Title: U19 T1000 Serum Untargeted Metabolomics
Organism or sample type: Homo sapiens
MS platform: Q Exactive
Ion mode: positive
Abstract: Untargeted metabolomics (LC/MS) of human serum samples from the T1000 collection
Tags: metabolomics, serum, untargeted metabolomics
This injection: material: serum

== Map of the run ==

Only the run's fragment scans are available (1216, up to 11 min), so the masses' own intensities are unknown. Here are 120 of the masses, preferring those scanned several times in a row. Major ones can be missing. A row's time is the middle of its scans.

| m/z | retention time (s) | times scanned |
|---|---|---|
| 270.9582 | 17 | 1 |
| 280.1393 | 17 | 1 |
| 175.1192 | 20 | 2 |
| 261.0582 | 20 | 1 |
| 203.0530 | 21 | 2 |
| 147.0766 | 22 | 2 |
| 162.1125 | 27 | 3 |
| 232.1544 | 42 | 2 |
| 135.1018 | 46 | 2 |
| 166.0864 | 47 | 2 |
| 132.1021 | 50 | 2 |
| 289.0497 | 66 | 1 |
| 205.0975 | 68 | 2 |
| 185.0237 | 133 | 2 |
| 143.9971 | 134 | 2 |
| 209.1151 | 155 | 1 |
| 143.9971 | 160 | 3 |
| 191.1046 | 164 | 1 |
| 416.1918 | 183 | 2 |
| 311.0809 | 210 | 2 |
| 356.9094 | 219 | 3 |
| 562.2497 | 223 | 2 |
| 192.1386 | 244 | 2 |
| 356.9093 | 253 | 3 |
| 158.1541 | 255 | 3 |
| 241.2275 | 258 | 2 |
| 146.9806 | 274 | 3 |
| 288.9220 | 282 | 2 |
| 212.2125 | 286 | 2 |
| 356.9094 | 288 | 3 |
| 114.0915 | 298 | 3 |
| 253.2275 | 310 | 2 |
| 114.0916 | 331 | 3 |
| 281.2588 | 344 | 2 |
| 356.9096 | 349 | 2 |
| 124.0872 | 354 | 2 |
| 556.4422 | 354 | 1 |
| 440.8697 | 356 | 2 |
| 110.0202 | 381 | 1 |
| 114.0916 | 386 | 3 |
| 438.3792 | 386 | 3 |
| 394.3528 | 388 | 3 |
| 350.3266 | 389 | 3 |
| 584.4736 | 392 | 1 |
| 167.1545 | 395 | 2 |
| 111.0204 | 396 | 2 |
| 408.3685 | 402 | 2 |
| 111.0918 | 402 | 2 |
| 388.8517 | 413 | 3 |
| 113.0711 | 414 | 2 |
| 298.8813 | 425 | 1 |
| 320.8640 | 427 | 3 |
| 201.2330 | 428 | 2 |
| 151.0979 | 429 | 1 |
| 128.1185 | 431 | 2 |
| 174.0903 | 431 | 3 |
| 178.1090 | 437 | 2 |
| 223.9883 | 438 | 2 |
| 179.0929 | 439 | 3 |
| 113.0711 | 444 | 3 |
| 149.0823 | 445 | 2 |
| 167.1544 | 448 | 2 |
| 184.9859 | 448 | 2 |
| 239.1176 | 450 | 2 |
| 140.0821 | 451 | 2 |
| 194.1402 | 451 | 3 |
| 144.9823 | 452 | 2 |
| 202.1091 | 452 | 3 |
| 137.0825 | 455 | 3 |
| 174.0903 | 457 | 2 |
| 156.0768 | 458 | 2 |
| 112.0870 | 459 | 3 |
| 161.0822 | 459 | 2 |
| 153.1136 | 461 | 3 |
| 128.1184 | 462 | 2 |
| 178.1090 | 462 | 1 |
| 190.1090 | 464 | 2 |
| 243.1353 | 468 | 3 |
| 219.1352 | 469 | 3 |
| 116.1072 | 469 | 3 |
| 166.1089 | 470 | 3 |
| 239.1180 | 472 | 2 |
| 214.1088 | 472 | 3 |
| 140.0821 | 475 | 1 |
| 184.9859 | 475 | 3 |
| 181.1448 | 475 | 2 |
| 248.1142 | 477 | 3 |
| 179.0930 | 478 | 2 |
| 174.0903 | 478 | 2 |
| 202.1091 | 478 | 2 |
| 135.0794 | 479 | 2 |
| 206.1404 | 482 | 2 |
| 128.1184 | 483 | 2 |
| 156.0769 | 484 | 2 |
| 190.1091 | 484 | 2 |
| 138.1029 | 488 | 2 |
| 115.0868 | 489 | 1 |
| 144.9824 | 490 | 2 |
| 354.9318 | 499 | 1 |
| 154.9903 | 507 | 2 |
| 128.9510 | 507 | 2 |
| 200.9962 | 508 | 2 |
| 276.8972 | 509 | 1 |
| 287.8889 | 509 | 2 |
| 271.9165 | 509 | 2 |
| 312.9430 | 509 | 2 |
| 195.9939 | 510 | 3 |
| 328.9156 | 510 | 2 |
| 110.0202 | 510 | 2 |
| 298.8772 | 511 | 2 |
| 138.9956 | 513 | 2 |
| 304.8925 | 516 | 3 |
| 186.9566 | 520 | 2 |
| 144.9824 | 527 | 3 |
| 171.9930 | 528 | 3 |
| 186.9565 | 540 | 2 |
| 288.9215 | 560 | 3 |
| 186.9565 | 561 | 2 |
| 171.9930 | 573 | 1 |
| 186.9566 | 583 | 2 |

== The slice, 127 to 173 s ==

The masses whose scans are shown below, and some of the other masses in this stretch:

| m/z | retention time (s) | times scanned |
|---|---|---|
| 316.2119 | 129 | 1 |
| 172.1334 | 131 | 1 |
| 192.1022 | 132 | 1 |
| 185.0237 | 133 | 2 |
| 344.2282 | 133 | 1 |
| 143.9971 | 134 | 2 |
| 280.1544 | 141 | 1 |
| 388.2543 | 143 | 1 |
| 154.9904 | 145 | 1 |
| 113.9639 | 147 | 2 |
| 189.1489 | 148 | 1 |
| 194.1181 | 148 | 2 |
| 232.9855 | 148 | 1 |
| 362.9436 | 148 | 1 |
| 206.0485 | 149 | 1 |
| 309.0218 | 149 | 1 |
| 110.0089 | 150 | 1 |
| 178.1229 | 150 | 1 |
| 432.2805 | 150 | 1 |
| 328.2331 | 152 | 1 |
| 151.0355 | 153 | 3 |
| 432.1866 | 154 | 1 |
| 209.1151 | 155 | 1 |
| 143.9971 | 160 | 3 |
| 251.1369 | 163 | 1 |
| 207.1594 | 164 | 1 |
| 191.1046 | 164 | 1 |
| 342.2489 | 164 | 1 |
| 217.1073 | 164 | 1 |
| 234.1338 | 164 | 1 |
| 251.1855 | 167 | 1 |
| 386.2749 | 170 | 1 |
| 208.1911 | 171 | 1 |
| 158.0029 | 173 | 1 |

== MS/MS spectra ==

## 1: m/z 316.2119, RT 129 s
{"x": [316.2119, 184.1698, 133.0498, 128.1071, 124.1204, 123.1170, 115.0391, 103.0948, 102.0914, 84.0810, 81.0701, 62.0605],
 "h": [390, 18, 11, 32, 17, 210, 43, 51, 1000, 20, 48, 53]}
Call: C16H30NO5+; most likely C16H29NO5 as [M+H]+. No structure assigned. Estimated probability 0.92. Likely class: Fatty Acyls.
Annotated peaks: 62.0605: C2H8NO+; 81.0701: C6H9+; 102.0914: C5H12NO+; 115.0391: C5H7O3+; 123.1170: C9H15+; 316.2119: C16H30NO5+ (precursor)
Structure candidates for C16H29NO5 [M+H]+, most likely first: COC(=O)CCC(=O)OCCN1C(C)(C)CC(O)CC1(C)C, p=0.11; CC1(C)CC(OC(=O)CCCC(=O)O)CC(C)(C)N1CCO (in silico), p=0.03; COC(=O)CCC(=O)OC1CC(C)(C)N(CCO)C(C)(C)C1 (in silico), p=0.03; something else, p=0.83

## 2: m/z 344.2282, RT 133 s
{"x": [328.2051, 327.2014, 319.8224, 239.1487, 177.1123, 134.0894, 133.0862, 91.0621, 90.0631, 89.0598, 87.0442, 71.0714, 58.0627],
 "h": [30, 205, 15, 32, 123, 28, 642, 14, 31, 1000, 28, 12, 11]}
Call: C14H30O8, seen as [M+NH4]+; assigned to heptaethylene glycol, OCCOCCOCCOCCOCCOCCOCCO. Estimated probability 0.96. Likely class: Organooxygen compounds.
Annotated peaks: 89.0598: C4H9O2+; 133.0862: C6H13O3+; 177.1123: C8H17O4+; 327.2014: C14H31O8+
Structure candidates for C14H30O8 [M+NH4]+, most likely first: heptaethylene glycol, OCCOCCOCCOCCOCCOCCOCCO, p=0.96; something else, p=0.04

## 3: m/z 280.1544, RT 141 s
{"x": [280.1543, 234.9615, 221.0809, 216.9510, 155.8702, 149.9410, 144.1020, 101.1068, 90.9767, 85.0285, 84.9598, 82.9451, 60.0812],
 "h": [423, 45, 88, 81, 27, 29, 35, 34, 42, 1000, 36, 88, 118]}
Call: Ion formula C15H22NO4+; adduct and structure open. Estimated probability 1.00. Likely class: Fatty Acyls.
Annotated peaks: 60.0812: C3H10N+; 85.0285: C4H5O2+; 221.0809: C12H13O4+; 280.1543: C15H22NO4+ (precursor)

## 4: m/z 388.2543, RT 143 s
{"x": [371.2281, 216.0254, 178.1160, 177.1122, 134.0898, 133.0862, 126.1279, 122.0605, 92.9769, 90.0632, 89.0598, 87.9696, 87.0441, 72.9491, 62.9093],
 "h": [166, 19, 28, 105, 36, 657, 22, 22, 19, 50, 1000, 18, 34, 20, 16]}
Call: Likely Octaethylene glycol, OCCOCCOCCOCCOCCOCCOCCOCCO (C16H34O9, [M+NH4]+). Estimated probability 0.90. Likely class: Organooxygen compounds.
Annotated peaks: 89.0598: C4H9O2+; 133.0862: C6H13O3+; 177.1122: C8H17O4+; 371.2281: C16H35O9+
Structure candidates for C16H34O9 [M+NH4]+, most likely first: Octaethylene glycol, OCCOCCOCCOCCOCCOCCOCCOCCO, p=0.90; something else, p=0.10

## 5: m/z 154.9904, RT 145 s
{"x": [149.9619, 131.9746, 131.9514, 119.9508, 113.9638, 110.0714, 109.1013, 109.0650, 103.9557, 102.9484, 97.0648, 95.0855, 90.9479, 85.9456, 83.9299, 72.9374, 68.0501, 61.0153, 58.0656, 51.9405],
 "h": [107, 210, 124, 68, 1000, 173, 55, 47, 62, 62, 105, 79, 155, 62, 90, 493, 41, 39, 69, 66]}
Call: Reads as inorganic or metal-containing ion. Estimated probability 0.80.

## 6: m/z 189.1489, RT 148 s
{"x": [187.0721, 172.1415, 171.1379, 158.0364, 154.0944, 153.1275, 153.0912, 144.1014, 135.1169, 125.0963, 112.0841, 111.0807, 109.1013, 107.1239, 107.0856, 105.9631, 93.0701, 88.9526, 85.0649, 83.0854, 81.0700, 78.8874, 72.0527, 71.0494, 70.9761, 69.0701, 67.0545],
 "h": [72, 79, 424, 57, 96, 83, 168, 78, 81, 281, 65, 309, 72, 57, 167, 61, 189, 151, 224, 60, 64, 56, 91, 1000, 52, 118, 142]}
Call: C10H21O3+; most likely C10H20O3 as [M+H]+. No structure assigned. Estimated probability 0.96.
Annotated peaks: 67.0545: C5H7+; 69.0701: C5H9+; 71.0494: C4H7O+; 81.0700: C6H9+; 83.0854: C6H11+; 85.0649: C5H9O+; 93.0701: C7H9+; 107.0856: C8H11+; 109.1013: C8H13+; 111.0807: C7H11O+; 125.0963: C8H13O+; 135.1169: C10H15+; 153.1275: C10H17O+; 171.1379: C10H19O2+
Structure candidates for C10H20O3 [M+H]+, most likely first: 10-Hydroxydecanoic acid, O=C(O)CCCCCCCCCO, p=0.06; 2,6-Dimethyl-7-octene-2,3,6-triol, C=CC(C)(O)CCC(O)C(C)(C)O, p=0.04; something else, p=0.90

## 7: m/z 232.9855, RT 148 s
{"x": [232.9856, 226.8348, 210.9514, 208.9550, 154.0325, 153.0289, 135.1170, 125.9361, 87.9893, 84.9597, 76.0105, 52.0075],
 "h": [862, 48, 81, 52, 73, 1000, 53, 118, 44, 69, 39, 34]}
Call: Losses from the precursor: SO3 to 153.0289.

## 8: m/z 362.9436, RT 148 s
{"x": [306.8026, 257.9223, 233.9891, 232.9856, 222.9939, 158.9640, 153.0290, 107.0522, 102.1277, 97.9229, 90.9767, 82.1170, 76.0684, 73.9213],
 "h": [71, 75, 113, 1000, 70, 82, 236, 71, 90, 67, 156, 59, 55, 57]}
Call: Reads as inorganic or metal-containing ion. Estimated probability 0.80.

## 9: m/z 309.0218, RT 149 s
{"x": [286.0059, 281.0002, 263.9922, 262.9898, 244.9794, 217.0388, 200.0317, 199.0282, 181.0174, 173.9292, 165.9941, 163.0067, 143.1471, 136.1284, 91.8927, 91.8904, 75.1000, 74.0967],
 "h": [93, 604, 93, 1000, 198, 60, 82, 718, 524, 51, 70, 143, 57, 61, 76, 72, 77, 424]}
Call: Likely calcium adduct ion: CaC11H13N2O4S+. Estimated probability 0.67.

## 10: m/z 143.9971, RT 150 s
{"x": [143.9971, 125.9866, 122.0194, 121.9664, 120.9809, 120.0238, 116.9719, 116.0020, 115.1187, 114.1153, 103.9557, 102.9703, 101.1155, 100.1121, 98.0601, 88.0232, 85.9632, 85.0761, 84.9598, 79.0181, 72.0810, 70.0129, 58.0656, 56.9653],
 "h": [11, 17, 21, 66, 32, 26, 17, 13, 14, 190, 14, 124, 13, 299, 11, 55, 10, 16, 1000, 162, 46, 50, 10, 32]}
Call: Fragments with one fitting formula: 79.0181 C5H3O+.

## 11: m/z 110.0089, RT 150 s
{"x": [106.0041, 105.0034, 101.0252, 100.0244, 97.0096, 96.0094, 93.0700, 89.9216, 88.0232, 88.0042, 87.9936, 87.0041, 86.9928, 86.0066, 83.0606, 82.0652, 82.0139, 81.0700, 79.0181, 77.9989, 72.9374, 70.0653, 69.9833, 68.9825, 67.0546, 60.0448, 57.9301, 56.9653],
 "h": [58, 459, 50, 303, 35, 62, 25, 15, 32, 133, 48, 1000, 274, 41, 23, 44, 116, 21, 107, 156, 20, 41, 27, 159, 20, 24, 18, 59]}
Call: Likely magnesium adduct ion: MgC3H4NO2+. Estimated probability 0.94.

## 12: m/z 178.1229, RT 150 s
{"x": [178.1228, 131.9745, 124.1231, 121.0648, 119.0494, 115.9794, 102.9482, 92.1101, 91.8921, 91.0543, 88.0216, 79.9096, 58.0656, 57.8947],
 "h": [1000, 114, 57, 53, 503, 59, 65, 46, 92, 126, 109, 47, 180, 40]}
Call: Ion formula C11H16NO+; adduct and structure open. Estimated probability 0.99.
Annotated peaks: 58.0656: C3H8N+; 91.0543: C7H7+; 119.0494: C8H7O+; 121.0648: C8H9O+; 178.1228: C11H16NO+ (precursor)
Structure candidates for C11H16NO [M]+, most likely first: (2-formylphenyl)methyl-trimethylazanium, C[N+](C)(C)Cc1ccccc1C=O, p=0.19; [(E)-2-(4-hydroxyphenyl)ethenyl]-trimethylazanium, C[N+](C)(C)C=Cc1ccc(O)cc1, p=0.09; (3-formylphenyl)methyl-trimethylazanium, C[N+](C)(C)Cc1cccc(C=O)c1, p=0.05; trimethyl(phenacyl)azanium, C[N+](C)(C)CC(=O)c1ccccc1, p=0.04; something else, p=0.63

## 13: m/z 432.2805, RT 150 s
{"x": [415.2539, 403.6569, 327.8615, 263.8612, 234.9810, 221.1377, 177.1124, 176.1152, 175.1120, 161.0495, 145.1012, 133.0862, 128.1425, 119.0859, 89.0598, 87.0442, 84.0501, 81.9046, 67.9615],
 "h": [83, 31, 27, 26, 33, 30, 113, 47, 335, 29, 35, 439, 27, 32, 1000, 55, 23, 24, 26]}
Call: Likely Nonaethylene glycol, OCCOCCOCCOCCOCCOCCOCCOCCOCCO (C18H38O10, [M+NH4]+). Estimated probability 0.84. Likely class: Organooxygen compounds.
Annotated peaks: 87.0442: C4H7O2+; 89.0598: C4H9O2+; 133.0862: C6H13O3+; 175.1120: C12H15O+; 177.1124: C8H17O4+; 415.2539: C18H39O10+
Structure candidates for C18H38O10 [M+NH4]+, most likely first: Nonaethylene glycol, OCCOCCOCCOCCOCCOCCOCCOCCOCCO, p=0.84; something else, p=0.16

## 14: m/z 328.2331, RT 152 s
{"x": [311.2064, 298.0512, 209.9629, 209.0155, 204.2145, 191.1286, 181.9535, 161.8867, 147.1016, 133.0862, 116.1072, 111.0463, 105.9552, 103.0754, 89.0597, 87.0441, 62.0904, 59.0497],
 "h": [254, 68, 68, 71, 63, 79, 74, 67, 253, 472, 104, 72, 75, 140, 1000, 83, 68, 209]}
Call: Tentatively COCCOCCOCCOCCOCCOCCOC (C14H30O7, [M+NH4]+). Estimated probability 0.58. Likely class: Organooxygen compounds.
Annotated peaks: 59.0497: C3H7O+; 87.0441: C4H7O2+; 89.0597: C4H9O2+; 103.0754: C5H11O2+; 133.0862: C6H13O3+; 147.1016: C7H15O3+; 311.2064: C14H31O7+
Structure candidates for C14H30O7 [M+NH4]+, most likely first: COCCOCCOCCOCCOCCOCCOC, p=0.58; something else, p=0.42

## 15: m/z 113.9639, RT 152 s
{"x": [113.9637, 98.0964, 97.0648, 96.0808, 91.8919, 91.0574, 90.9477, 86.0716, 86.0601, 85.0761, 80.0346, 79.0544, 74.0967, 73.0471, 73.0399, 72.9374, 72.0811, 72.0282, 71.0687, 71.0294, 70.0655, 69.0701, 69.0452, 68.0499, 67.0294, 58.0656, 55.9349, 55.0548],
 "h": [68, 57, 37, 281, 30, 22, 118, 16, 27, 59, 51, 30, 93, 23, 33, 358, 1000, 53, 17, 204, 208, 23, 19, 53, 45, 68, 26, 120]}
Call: Not annotated.

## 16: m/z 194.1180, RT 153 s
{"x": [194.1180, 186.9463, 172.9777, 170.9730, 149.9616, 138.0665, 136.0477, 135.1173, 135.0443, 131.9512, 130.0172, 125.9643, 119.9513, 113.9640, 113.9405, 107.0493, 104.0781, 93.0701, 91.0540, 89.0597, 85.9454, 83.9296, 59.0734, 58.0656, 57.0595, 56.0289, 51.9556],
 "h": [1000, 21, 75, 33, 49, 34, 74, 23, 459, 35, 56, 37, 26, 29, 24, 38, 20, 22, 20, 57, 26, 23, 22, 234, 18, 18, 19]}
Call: Best ion formula, uncertain: C11H16NO2+. Estimated probability 0.66.
Annotated peaks: 58.0656: C3H8N+; 91.0540: C7H7+; 93.0701: C7H9+; 107.0493: C7H7O+; 135.0443: C8H7O2+; 135.1173: C10H15+; 194.1180: C11H16NO2+ (precursor)
Structure candidates for C11H16NO2 [M]+, most likely first: (3-carboxyphenyl)methyl-trimethylazanium, C[N+](C)(C)Cc1cccc(C(=O)O)c1, p=0.39; (4-carboxyphenyl)methyl-trimethylazanium, C[N+](C)(C)Cc1ccc(C(=O)O)cc1, p=0.05; something else, p=0.56

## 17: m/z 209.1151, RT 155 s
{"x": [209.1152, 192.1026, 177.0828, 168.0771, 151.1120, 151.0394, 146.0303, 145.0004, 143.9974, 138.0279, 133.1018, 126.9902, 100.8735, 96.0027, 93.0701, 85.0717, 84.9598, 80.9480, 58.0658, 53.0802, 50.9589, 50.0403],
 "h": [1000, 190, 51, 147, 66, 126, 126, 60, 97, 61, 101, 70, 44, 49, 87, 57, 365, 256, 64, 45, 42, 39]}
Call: Best ion formula, uncertain: C10H18NaO3+. The call may need more than this one scan.

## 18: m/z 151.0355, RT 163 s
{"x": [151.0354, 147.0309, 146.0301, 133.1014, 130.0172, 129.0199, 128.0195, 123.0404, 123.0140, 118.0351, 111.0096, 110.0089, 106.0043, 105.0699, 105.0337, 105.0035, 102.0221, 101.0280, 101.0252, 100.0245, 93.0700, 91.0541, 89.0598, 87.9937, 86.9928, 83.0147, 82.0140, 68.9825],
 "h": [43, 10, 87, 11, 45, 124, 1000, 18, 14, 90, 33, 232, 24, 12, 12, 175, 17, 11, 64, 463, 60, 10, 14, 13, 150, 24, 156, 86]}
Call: Likely magnesium adduct ion: MgC5H7N2O2+. Estimated probability 0.79.

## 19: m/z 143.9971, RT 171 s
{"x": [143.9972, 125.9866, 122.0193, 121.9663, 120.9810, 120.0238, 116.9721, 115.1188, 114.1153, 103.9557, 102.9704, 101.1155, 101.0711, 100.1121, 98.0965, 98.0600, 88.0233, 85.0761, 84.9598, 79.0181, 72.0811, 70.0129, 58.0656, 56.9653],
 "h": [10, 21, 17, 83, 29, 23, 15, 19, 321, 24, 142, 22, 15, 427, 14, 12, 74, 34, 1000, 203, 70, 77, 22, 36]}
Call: Fragments with one fitting formula: 79.0181 C5H3O+.

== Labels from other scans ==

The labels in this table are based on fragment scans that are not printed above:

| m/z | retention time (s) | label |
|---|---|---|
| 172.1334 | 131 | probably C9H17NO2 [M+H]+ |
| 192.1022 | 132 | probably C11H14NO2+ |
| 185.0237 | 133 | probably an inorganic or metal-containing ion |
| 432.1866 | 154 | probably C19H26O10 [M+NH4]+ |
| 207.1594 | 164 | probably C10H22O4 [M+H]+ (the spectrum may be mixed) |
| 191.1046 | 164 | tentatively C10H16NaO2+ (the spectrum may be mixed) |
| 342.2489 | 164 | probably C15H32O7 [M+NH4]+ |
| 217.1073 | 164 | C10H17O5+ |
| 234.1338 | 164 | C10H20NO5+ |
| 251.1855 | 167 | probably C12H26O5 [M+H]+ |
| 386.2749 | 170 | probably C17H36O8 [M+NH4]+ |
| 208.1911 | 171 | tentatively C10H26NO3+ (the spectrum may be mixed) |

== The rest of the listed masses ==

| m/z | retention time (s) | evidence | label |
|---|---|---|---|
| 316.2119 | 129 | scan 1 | probably C16H29NO5 [M+H]+ |
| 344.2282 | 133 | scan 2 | heptaethylene glycol, C14H30O8 [M+NH4]+, usually a lab contaminant |
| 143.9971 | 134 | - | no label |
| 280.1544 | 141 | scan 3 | C15H22NO4+ |
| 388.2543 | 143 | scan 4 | likely Octaethylene glycol, C16H34O9 [M+NH4]+, usually a lab contaminant |
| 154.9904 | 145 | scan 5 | probably an inorganic or metal-containing ion |
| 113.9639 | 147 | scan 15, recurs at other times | no label (perhaps background, or a peak's tail) |
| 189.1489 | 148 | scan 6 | probably C10H20O3 [M+H]+ |
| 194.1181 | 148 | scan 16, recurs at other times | tentatively C11H16NO2+ (perhaps background, or a peak's tail) |
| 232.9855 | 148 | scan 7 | no label |
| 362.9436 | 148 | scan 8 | probably an inorganic or metal-containing ion |
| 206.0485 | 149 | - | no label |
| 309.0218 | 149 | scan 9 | probably a calcium adduct ion |
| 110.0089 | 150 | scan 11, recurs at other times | probably a magnesium adduct ion (perhaps background, or a peak's tail) |
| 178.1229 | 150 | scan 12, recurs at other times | C11H16NO+ (perhaps background, or a peak's tail) |
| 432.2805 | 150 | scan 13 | likely Nonaethylene glycol, C18H38O10 [M+NH4]+, usually a lab contaminant |
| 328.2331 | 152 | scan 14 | tentatively COCCOCCOCCOCCOCCOCCOC, C14H30O7 [M+NH4]+, usually a lab contaminant |
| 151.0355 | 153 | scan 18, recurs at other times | probably a magnesium adduct ion (perhaps background, or a peak's tail) |
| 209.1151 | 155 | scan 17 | tentatively C10H18NaO3+ |
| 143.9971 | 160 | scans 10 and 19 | no label |
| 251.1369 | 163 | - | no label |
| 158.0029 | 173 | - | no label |